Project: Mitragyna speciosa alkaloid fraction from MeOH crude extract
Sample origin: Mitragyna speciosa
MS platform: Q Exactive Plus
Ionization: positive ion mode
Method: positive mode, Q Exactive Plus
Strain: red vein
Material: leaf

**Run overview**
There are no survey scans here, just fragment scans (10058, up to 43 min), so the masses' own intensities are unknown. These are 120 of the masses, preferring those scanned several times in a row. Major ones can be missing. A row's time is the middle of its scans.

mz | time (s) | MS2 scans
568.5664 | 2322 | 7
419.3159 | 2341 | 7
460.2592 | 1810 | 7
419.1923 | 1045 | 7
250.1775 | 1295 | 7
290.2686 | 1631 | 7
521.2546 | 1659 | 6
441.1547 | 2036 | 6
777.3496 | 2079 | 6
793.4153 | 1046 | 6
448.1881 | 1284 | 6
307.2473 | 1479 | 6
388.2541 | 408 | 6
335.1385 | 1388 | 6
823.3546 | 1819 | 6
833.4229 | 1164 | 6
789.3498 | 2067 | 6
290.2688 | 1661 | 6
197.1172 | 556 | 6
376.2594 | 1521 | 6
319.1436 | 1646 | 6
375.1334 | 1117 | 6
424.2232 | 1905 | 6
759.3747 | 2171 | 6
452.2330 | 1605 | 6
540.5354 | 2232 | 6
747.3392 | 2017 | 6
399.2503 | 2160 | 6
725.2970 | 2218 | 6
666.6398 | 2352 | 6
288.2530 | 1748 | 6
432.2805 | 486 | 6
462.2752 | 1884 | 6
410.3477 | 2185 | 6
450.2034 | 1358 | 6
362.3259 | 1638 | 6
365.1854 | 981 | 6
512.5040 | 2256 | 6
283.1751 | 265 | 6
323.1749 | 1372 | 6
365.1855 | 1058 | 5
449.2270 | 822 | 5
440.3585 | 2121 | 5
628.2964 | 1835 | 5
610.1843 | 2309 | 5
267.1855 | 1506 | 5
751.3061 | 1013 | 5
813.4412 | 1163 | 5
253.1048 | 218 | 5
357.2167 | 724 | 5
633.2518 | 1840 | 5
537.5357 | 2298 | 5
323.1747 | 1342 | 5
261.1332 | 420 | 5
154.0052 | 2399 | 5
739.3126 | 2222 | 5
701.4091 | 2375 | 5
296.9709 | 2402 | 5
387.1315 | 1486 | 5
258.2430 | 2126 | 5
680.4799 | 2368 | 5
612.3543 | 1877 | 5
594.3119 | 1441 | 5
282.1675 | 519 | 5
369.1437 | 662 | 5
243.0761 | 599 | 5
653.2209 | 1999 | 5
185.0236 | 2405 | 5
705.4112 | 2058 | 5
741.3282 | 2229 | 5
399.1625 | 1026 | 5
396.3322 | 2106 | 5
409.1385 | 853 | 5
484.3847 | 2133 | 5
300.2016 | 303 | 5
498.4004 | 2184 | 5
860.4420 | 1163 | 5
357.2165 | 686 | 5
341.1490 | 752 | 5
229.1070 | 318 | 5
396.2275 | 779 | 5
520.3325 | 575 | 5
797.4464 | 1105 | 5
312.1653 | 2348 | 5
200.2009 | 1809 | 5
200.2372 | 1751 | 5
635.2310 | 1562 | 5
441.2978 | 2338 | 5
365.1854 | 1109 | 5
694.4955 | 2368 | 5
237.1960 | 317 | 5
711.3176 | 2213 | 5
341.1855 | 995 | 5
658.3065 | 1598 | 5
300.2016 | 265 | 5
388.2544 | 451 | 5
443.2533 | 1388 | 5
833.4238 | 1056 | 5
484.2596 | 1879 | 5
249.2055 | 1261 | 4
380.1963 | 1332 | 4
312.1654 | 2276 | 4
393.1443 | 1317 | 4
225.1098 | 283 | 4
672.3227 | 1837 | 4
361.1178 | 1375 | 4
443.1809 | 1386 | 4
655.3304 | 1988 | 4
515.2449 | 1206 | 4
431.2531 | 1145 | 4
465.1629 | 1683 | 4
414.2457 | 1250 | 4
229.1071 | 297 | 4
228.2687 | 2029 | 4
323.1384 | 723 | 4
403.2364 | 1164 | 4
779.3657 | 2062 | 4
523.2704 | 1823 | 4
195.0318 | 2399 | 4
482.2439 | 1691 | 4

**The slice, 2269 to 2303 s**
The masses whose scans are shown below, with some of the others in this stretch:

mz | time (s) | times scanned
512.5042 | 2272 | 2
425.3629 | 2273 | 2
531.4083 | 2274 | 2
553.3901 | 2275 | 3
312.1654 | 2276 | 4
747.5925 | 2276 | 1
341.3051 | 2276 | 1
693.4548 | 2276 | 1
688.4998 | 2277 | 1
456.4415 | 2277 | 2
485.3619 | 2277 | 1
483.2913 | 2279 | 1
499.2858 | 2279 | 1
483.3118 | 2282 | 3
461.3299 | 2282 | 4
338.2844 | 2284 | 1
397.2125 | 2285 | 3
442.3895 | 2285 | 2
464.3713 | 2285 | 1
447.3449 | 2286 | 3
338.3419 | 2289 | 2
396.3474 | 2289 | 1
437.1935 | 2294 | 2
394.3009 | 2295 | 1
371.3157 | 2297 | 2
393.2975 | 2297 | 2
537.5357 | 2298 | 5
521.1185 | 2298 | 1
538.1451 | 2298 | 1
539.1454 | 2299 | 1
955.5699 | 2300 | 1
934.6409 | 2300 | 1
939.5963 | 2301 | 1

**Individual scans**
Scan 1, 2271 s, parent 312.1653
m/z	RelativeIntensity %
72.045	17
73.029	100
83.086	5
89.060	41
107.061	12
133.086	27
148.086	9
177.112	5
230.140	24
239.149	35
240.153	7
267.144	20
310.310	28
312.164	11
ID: Ion formula C12H26NO8+; adduct and structure open. (p = 0.91).
Assigned peaks: m/z 73.029 C3H5O2+; m/z 83.086 C6H11+; m/z 89.060 C4H9O2+; m/z 133.086 C6H13O3+ loss of C6H13NO5; m/z 177.112 C8H17O4+ loss of C4H9NO4; m/z 230.140 C11H20NO4+; m/z 239.149 C10H23O6+ loss of C2H3NO2; m/z 267.144 C11H23O7+ loss of CH3NO; m/z 312.164 C12H26NO8+ (precursor)

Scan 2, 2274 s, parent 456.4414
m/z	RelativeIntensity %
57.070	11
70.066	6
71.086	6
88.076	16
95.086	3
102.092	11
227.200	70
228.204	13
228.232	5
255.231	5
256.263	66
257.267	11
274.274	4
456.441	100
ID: Ion formula probably C28H58NO3+. (p = 0.83).
Assigned peaks: m/z 57.070 C4H9+; m/z 70.066 C4H8N+; m/z 71.086 C5H11+; m/z 88.076 C4H10NO+; m/z 95.086 C7H11+; m/z 102.092 C5H12NO+; m/z 227.200 C14H27O2+; m/z 228.232 C14H30NO+; m/z 255.231 C16H31O2+; m/z 256.263 C16H34NO+; m/z 274.274 C16H36NO2+ loss of C12H22O; m/z 456.441 C28H58NO3+ (precursor)

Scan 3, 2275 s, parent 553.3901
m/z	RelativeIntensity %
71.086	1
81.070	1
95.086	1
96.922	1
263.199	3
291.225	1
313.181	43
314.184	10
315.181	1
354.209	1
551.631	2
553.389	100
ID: Likely formula C30H58O5S ([M+Na]+, ion C30H58NaO5S+). (p = 0.70).
Candidates for C30H58O5S [M+Na]+, with the chance of each: Didodecyl 3,3'-sulphinylbispropionate, CCCCCCCCCCCCOC(=O)CC[S+]([O-])CCC(=O)OCCCCCCCCCCCC (0.37); something else (0.63)
Assigned peaks: m/z 263.199 C15H28NaO2+; m/z 313.181 C15H30NaO3S+; m/z 553.389 C30H58NaO5S+ (precursor)

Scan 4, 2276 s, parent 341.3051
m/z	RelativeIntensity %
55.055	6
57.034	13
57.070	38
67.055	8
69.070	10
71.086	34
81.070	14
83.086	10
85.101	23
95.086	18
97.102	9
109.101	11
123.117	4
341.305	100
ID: Ion formula C21H41O3+; adduct and structure open. (p = 1.00). Class: Glycerolipids. Possibly formed in the source.
Assigned peaks: m/z 55.055 C4H7+; m/z 57.034 C3H5O+; m/z 57.070 C4H9+; m/z 67.055 C5H7+; m/z 69.070 C5H9+; m/z 71.086 C5H11+; m/z 81.070 C6H9+; m/z 83.086 C6H11+; m/z 85.101 C6H13+; m/z 95.086 C7H11+; m/z 97.102 C7H13+; m/z 109.101 C8H13+; m/z 123.117 C9H15+; m/z 341.305 C21H41O3+ (precursor)

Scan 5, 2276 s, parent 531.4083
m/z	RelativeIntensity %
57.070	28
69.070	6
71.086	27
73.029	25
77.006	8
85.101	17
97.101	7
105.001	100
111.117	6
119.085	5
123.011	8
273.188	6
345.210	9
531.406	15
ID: Appears at about the same time as scan 3, and together they fit one molecule, C30H58O5S, as [M+Na]+ there and [M+H]+ here. [M+H]+ of C30H58O5S; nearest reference CCCCCCCCCCCCOC(=O)CCSCCC(=O)OCCCCCCC(O)CCCCC, or a close isomer. Branching and double-bond position are not determined by this spectrum. (Organic acids and derivatives / Carboxylic acids and derivatives).
Assigned peaks: m/z 71.086 C5H11+; m/z 73.029 C3H5O2+; m/z 77.006 C2H5OS+; m/z 85.101 C6H13+; m/z 97.101 C7H13+; m/z 105.001 C3H5O2S+; m/z 111.117 C8H15+; m/z 119.085 C9H11+; m/z 123.011 C3H7O3S+; m/z 273.188 C15H29O2S+; m/z 345.210 C18H33O4S+ loss of C12H26O; m/z 531.406 C30H59O5S+ (precursor)

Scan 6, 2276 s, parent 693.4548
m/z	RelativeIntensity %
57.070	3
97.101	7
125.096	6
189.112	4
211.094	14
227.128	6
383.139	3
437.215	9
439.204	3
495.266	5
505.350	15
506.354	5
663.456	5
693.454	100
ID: Ion formula probably C37H66NaO10+.
Assigned peaks: m/z 57.070 C4H9+; m/z 97.101 C7H13+; m/z 125.096 C8H13O+; m/z 189.112 C9H17O4+; m/z 211.094 C9H16NaO4+; m/z 227.128 C12H19O4+; m/z 437.215 C21H34NaO8+; m/z 693.454 C37H66NaO10+ (precursor)

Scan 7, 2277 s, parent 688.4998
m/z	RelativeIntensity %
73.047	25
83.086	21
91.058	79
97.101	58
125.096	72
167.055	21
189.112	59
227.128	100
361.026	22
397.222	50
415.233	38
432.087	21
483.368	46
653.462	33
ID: Ion formula probably C37H70NO10+.
Assigned peaks: m/z 83.086 C6H11+; m/z 97.101 C7H13+; m/z 125.096 C8H13O+; m/z 167.055 C5H11O6+; m/z 189.112 C9H17O4+; m/z 227.128 C12H19O4+; m/z 415.233 C21H35O8+; m/z 483.368 C28H51O6+; m/z 653.462 C37H65O9+ loss of H2O + NH3

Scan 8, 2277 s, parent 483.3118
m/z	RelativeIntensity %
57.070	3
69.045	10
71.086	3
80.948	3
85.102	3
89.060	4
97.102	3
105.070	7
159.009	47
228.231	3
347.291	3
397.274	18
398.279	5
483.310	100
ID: Ion formula probably C25H48NaO5S+. (p = 0.78).
Assigned peaks: m/z 57.070 C4H9+; m/z 71.086 C5H11+; m/z 85.102 C6H13+; m/z 97.102 C7H13+; m/z 105.070 C8H9+; m/z 347.291 C21H40NaO2+ loss of C4H8O3S; m/z 397.274 C21H42NaO3S+ loss of C4H6O2; m/z 483.310 C25H48NaO5S+ (precursor)

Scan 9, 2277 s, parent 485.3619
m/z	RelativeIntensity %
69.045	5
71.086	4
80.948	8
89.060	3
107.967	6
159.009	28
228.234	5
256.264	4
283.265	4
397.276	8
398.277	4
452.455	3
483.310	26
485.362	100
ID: Fragments with one fitting formula: 89.060 C4H9O2+, 71.086 C5H11+, 69.045 C3H5N2+. No confident formula. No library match.

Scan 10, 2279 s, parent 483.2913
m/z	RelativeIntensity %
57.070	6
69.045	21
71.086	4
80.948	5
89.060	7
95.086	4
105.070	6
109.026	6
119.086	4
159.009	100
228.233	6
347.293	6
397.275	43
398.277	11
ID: Fragments with one fitting formula: 105.070 C8H9+, 89.060 C4H9O2+, 69.045 C3H5N2+, 57.070 C4H9+. No confident formula. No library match.

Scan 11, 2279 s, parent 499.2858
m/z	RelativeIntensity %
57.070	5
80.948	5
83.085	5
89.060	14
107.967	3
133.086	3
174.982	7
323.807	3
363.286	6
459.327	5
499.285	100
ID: Likely formula C25H48O5S ([M+K]+, ion C25H48KO5S+). This ion alone may not settle the call. (p = 0.73).
Assigned peaks: m/z 57.070 C4H9+; m/z 83.085 C6H11+; m/z 174.982 C4H8KO3S+; m/z 499.285 C25H48KO5S+ (precursor)

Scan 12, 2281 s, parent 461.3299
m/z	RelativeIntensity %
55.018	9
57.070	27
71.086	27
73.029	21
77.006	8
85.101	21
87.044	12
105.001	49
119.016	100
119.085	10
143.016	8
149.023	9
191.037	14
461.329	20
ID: Elutes with scan 11, and the two masses fit one molecule, C25H48O5S, as [M+K]+ there and [M+H]+ here. So this ion is probably C25H49O5S+.
Assigned peaks: m/z 55.018 C3H3O+; m/z 57.070 C4H9+; m/z 71.086 C5H11+; m/z 73.029 C3H5O2+; m/z 77.006 C2H5OS+; m/z 85.101 C6H13+; m/z 87.044 C4H7O2+; m/z 105.001 C3H5O2S+; m/z 119.016 C4H7O2S+; m/z 119.085 C9H11+; m/z 143.016 C6H7O2S+; m/z 191.037 C7H11O4S+; m/z 461.329 C25H49O5S+ (precursor)

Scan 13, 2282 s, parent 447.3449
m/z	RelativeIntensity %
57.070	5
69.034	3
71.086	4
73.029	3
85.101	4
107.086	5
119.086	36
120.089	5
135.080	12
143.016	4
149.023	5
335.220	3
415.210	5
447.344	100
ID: Likely formula C26H48O4 ([M+Na]+, ion C26H48NaO4+). This ion alone may not settle the call. (p = 0.91).
Assigned peaks: m/z 57.070 C4H9+; m/z 69.034 C4H5O+; m/z 71.086 C5H11+; m/z 73.029 C3H5O2+; m/z 85.101 C6H13+; m/z 107.086 C8H11+; m/z 119.086 C9H11+; m/z 135.080 C9H11O+; m/z 335.220 C18H32NaO4+ loss of C8H16; m/z 447.344 C26H48NaO4+ (precursor)

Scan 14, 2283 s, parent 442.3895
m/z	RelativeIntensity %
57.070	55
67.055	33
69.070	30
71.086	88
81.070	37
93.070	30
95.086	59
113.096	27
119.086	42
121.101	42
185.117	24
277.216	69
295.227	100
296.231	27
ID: Appears at about the same time as scan 13, and together they fit one molecule, C26H48O4, as [M+Na]+ there and [M+NH4]+ here. So this ion is probably C26H52NO4+.
Assigned peaks: m/z 57.070 C4H9+; m/z 67.055 C5H7+; m/z 69.070 C5H9+; m/z 71.086 C5H11+; m/z 81.070 C6H9+; m/z 93.070 C7H9+; m/z 95.086 C7H11+; m/z 113.096 C7H13O+; m/z 119.086 C9H11+; m/z 121.101 C9H13+; m/z 185.117 C10H17O3+

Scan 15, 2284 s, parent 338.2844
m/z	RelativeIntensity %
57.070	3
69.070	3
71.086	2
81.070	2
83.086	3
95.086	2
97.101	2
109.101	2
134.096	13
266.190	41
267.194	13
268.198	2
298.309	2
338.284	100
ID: Likely formula C24H35N ([M+H]+, ion C24H36N+). (p = 0.81).
Assigned peaks: m/z 57.070 C4H9+; m/z 69.070 C5H9+; m/z 71.086 C5H11+; m/z 81.070 C6H9+; m/z 83.086 C6H11+; m/z 95.086 C7H11+; m/z 97.101 C7H13+; m/z 109.101 C8H13+; m/z 134.096 C9H12N+; m/z 266.190 C19H24N+ loss of C5H12; m/z 338.284 C24H36N+ (precursor)

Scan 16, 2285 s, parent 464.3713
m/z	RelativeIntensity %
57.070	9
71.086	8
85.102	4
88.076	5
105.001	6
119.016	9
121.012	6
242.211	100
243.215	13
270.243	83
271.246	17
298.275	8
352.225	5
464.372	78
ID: Ion formula C26H51NNaO4+; adduct and structure open. This ion alone may not settle the call. (p = 0.95).
Assigned peaks: m/z 57.070 C4H9+; m/z 71.086 C5H11+; m/z 88.076 C4H10NO+; m/z 242.211 C14H28NO2+; m/z 270.243 C16H32NO2+ loss of C10H19NaO2; m/z 298.275 C18H36NO2+ loss of C8H15NaO2; m/z 464.372 C26H51NNaO4+ (precursor)

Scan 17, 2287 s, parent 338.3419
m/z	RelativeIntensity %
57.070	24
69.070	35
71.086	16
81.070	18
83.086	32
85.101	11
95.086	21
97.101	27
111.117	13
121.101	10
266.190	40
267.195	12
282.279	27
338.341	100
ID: Ion formula C22H44NO+; adduct and structure open. (p = 1.00).
Assigned peaks: m/z 57.070 C4H9+; m/z 69.070 C5H9+; m/z 71.086 C5H11+; m/z 81.070 C6H9+; m/z 83.086 C6H11+; m/z 85.101 C6H13+; m/z 95.086 C7H11+; m/z 97.101 C7H13+; m/z 111.117 C8H15+; m/z 121.101 C9H13+; m/z 282.279 C18H36NO+ loss of C4H8; m/z 338.341 C22H44NO+ (precursor)

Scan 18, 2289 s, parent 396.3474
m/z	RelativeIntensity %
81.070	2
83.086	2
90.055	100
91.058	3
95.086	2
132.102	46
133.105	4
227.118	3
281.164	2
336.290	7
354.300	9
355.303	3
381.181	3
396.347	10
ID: Likely formula C24H45NO3 ([M+H]+, ion C24H46NO3+). (p = 0.95). Class: Carboxylic acids and derivatives.
Assigned peaks: m/z 90.055 C3H8NO2+; m/z 132.102 C6H14NO2+; m/z 336.290 C21H38NO2+ loss of C3H8O; m/z 354.300 C21H40NO3+ loss of C3H6; m/z 396.347 C24H46NO3+ (precursor)

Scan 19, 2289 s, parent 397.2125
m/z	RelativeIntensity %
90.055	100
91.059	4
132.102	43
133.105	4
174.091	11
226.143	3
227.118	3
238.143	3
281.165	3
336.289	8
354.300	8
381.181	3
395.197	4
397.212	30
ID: Ion formula probably C23H29N2O4+. (p = 0.81).
Assigned peaks: m/z 90.055 C3H8NO2+; m/z 132.102 C6H14NO2+; m/z 174.091 C11H12NO+; m/z 397.212 C23H29N2O4+ (precursor)

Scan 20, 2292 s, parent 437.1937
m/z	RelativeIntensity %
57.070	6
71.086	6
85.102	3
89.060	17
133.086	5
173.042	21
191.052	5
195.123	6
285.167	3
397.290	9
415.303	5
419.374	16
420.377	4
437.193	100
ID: Ion formula probably C24H30NaO6+. This spectrum alone may not be enough to confirm it. (p = 0.59).
Candidates for C24H30O6 [M+Na]+, with the chance of each: Dimethyldibenzylidene sorbitol, Cc1ccc(C2OC3COC(c4ccc(C)c(C)c4)OC3C(C(O)CO)O2)cc1C (0.13); something else (0.87)
Assigned peaks: m/z 57.070 C4H9+; m/z 71.086 C5H11+; m/z 85.102 C6H13+; m/z 173.042 C5H10NaO5+; m/z 191.052 C5H12NaO6+; m/z 195.123 C8H19O5+; m/z 437.193 C24H30NaO6+ (precursor)

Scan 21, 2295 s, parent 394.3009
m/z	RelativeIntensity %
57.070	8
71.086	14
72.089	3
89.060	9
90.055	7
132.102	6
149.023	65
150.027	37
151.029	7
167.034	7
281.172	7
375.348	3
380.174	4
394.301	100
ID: Ion formula C22H42NaO4+; adduct and structure open. What was isolated is the M+1 isotope of that ion.

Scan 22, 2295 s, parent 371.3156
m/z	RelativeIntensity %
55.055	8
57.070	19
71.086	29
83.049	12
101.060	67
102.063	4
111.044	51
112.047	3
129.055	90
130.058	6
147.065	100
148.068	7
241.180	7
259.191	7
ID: C22H42O4, seen as [M+H]+. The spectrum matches Di(2-ethylhexyl) adipate, CCCCC(CC)COC(=O)CCCCC(=O)OCC(CC)CCCC (MSI level 2). Isomers are not excluded. Compound class: Fatty Acyls.
Assigned peaks: m/z 55.055 C4H7+; m/z 57.070 C4H9+ (piece *CCCC); m/z 71.086 C5H11+; m/z 83.049 C5H7O+; m/z 101.060 C5H9O2+; m/z 111.044 C6H7O2+; m/z 129.055 C6H9O3+; m/z 147.065 C6H11O4+; m/z 241.180 C14H25O3+ (piece *C(=O)CCCCC(=O)OCC(CC)CCCC); m/z 259.191 C14H27O4+ (piece *OC(=O)CCCCC(=O)OCC(CC)CCCC)

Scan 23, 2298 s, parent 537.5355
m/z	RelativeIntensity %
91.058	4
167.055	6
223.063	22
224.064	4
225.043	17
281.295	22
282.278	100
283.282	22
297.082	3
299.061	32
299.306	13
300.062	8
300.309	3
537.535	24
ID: [M+H]+ of C34H68N2O2; a weak lead is N-[2-(hexadecanoylamino)ethyl]hexadecanamide, CCCCCCCCCCCCCCCC(=O)NCCNC(=O)CCCCCCCCCCCCCCC or something close to it. (p = 0.62). Class: Fatty Acyls. A better scan would help confirm this.
Assigned peaks: m/z 281.295 C18H37N2+; m/z 282.278 C18H36NO+; m/z 299.306 C18H39N2O+; m/z 537.535 C34H69N2O2+ (precursor)

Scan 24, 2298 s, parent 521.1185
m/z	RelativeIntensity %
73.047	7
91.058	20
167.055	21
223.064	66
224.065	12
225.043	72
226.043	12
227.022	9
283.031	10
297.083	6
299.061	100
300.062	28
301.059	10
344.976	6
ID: Likely siloxane background ion. (p = 0.95)

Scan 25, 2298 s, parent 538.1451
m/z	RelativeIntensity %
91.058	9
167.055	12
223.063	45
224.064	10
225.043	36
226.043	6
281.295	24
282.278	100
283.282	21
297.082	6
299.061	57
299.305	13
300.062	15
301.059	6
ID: Likely siloxane background ion. (p = 0.95)

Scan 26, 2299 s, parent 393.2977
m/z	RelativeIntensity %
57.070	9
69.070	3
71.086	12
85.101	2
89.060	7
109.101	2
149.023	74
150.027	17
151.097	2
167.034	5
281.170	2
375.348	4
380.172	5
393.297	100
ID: Appears at about the same time as scan 22, and together they fit one molecule, C22H42O4, as [M+H]+ there and [M+Na]+ here. So this ion is probably C22H42NaO4+.

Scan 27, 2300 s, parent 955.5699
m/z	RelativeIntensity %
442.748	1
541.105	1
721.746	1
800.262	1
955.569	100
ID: Ion formula probably C56H84KO10+. This ion alone may not settle the call.

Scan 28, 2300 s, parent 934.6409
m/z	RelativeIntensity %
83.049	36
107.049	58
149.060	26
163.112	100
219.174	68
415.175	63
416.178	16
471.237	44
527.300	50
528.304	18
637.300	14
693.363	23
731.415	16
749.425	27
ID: Tentatively CC(C)(C)c1cc(CCC(=O)OCC(CO)(COC(=O)CCc2cc(C(C)(C)C)c(O)c(C(C)(C)C)c2)COC(=O)CCc2cc(C(C)(C)C)c(O)c(C(C)(C)C)c2)cc(C(C)(C)C)c1O (C56H84O10, [M+NH4]+). (p = 0.65). Class: Benzene and substituted derivatives.
Candidates for C56H84O10 [M+NH4]+, with the chance of each: CC(C)(C)c1cc(CCC(=O)OCC(CO)(COC(=O)CCc2cc(C(C)(C)C)c(O)c(C(C)(C)C)c2)COC(=O)CCc2cc(C(C)(C)C)c(O)c(C(C)(C)C)c2)cc(C(C)(C)C)c1O (0.65); something else (0.35)
Assigned peaks: m/z 83.049 C5H7O+; m/z 107.049 C7H7O+; m/z 149.060 C9H9O2+; m/z 163.112 C11H15O+; m/z 219.174 C15H23O+; m/z 415.175 C23H27O7+; m/z 471.237 C27H35O7+; m/z 527.300 C31H43O7+; m/z 637.300 C36H45O10+; m/z 693.363 C40H53O10+; m/z 749.425 C44H61O10+ loss of C12H27N

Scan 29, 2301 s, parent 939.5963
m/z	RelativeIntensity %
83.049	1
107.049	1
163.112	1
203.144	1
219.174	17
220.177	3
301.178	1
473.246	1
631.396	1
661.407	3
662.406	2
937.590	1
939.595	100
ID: Comes out with scan 28, and together they fit one molecule, C56H84O10, as [M+NH4]+ there and [M+Na]+ here. Tentatively CC(C)(C)c1cc(CCC(=O)OCC(CO)(COC(=O)CCc2cc(C(C)(C)C)c(O)c(C(C)(C)C)c2)COC(=O)CCc2cc(C(C)(C)C)c(O)c(C(C)(C)C)c2)cc(C(C)(C)C)c1O (C56H84O10, [M+Na]+). (p = 0.67).
Candidates for C56H84O10 [M+Na]+, with the chance of each: CC(C)(C)c1cc(CCC(=O)OCC(CO)(COC(=O)CCc2cc(C(C)(C)C)c(O)c(C(C)(C)C)c2)COC(=O)CCc2cc(C(C)(C)C)c(O)c(C(C)(C)C)c2)cc(C(C)(C)C)c1O (0.67); something else (0.33)
Assigned peaks: m/z 83.049 C5H7O+; m/z 163.112 C11H15O+; m/z 203.144 C14H19O+; m/z 219.174 C15H23O+; m/z 301.178 C17H26NaO3+; m/z 662.406 C37H58O10+•

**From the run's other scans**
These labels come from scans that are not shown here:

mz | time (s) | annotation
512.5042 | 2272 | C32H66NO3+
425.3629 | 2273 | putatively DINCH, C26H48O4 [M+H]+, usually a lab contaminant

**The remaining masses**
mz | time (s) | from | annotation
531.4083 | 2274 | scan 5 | tentatively CCCCCCCCCCCCOC(=O)CCSCCC(=O)OCCCCCCC(O)CCCCC or an isomer, C30H58O5S [M+H]+, usually a lab contaminant
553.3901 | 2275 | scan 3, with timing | probably [M+Na]+ of the molecule that gives 531.4083 (tentatively CCCCCCCCCCCCOC(=O)CCSCCC(=O)OCCCCCCC(O)CCCCC or an isomer), usually a lab contaminant
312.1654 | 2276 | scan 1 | C12H26NO8+
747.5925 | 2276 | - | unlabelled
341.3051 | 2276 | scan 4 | C21H41O3+
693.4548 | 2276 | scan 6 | tentatively C37H66NaO10+
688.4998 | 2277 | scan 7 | tentatively C37H70NO10+
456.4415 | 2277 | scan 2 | tentatively C28H58NO3+
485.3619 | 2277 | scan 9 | unlabelled
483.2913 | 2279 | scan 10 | unlabelled
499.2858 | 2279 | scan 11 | probably C25H48O5S [M+K]+
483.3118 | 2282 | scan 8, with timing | probably [M+Na]+ of the molecule that gives 499.2858 (C25H48O5S)
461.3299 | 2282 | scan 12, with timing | probably [M+H]+ of the molecule that gives 499.2858 (C25H48O5S)
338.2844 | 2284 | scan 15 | probably C24H35N [M+H]+
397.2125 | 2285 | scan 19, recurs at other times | tentatively C23H29N2O4+ (perhaps background, or a peak's tail)
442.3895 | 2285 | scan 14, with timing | probably [M+NH4]+ of the molecule that gives 447.3449 (C26H48O4)
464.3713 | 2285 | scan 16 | probably C26H51NNaO4+
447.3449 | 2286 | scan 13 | probably C26H48O4 [M+Na]+
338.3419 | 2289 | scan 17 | C22H44NO+
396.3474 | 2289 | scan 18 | probably C24H45NO3 [M+H]+
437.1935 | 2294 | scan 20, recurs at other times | tentatively C24H30NaO6+ (perhaps background, or a peak's tail)
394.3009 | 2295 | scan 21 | perhaps an isotope peak of C22H42NaO4+
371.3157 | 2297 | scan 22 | putatively Di(2-ethylhexyl) adipate, C22H42O4 [M+H]+, usually a lab contaminant
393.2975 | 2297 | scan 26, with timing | probably [M+Na]+ of the molecule that gives 371.3157 (putatively Di(2-ethylhexyl) adipate), usually a lab contaminant
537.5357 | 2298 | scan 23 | tentatively N-[2-(hexadecanoylamino)ethyl]hexadecanamide or an isomer, C34H68N2O2 [M+H]+, usually a lab contaminant
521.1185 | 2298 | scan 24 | probably a siloxane background ion
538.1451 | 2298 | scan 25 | probably a siloxane background ion
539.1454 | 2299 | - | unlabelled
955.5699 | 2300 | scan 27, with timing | probably [M+K]+ of the molecule that gives 934.6409 (C56H84O10), usually a lab contaminant
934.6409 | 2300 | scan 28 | tentatively CC(C)(C)c1cc(CCC(=O)OCC(CO)(COC(=O)CCc2cc(C(C)(C)C)c(O)c(C(C)(C)C)c2)COC(=O)CCc2cc(C(C)(C)C)c(O)c(C(C)(C)C)c2)cc(C(C)(C)C)c1O, C56H84O10 [M+NH4]+, usually a lab contaminant
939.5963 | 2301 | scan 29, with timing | probably [M+Na]+ of the molecule that gives 934.6409 (C56H84O10), usually a lab contaminant

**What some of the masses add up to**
- At 2274 s, 2 masses probably come from one molecule, tentatively CCCCCCCCCCCCOC(=O)CCSCCC(=O)OCCCCCCC(O)CCCCC or an isomer (C30H58O5S), usually a lab contaminant: 531.4083 [M+H]+ and 553.3901 [M+Na]+.
- At 2279 s, 3 masses probably come from one molecule, C25H48O5S: 499.2858 [M+K]+, 461.3299 [M+H]+ and 483.3118 [M+Na]+.
- At 2286 s, 2 masses probably come from one molecule, C26H48O4: 447.3449 [M+Na]+ and 442.3895 [M+NH4]+.
- At 2297 s, 2 masses probably come from one molecule, putatively Di(2-ethylhexyl) adipate (C22H42O4), usually a lab contaminant: 371.3157 [M+H]+ and 393.2975 [M+Na]+.
- At 2300 s, 3 masses probably come from one molecule, tentatively CC(C)(C)c1cc(CCC(=O)OCC(CO)(COC(=O)CCc2cc(C(C)(C)C)c(O)c(C(C)(C)C)c2)COC(=O)CCc2cc(C(C)(C)C)c(O)c(C(C)(C)C)c2)cc(C(C)(C)C)c1O (C56H84O10), usually a lab contaminant: 934.6409 [M+NH4]+, 939.5963 [M+Na]+ and 955.5699 [M+K]+.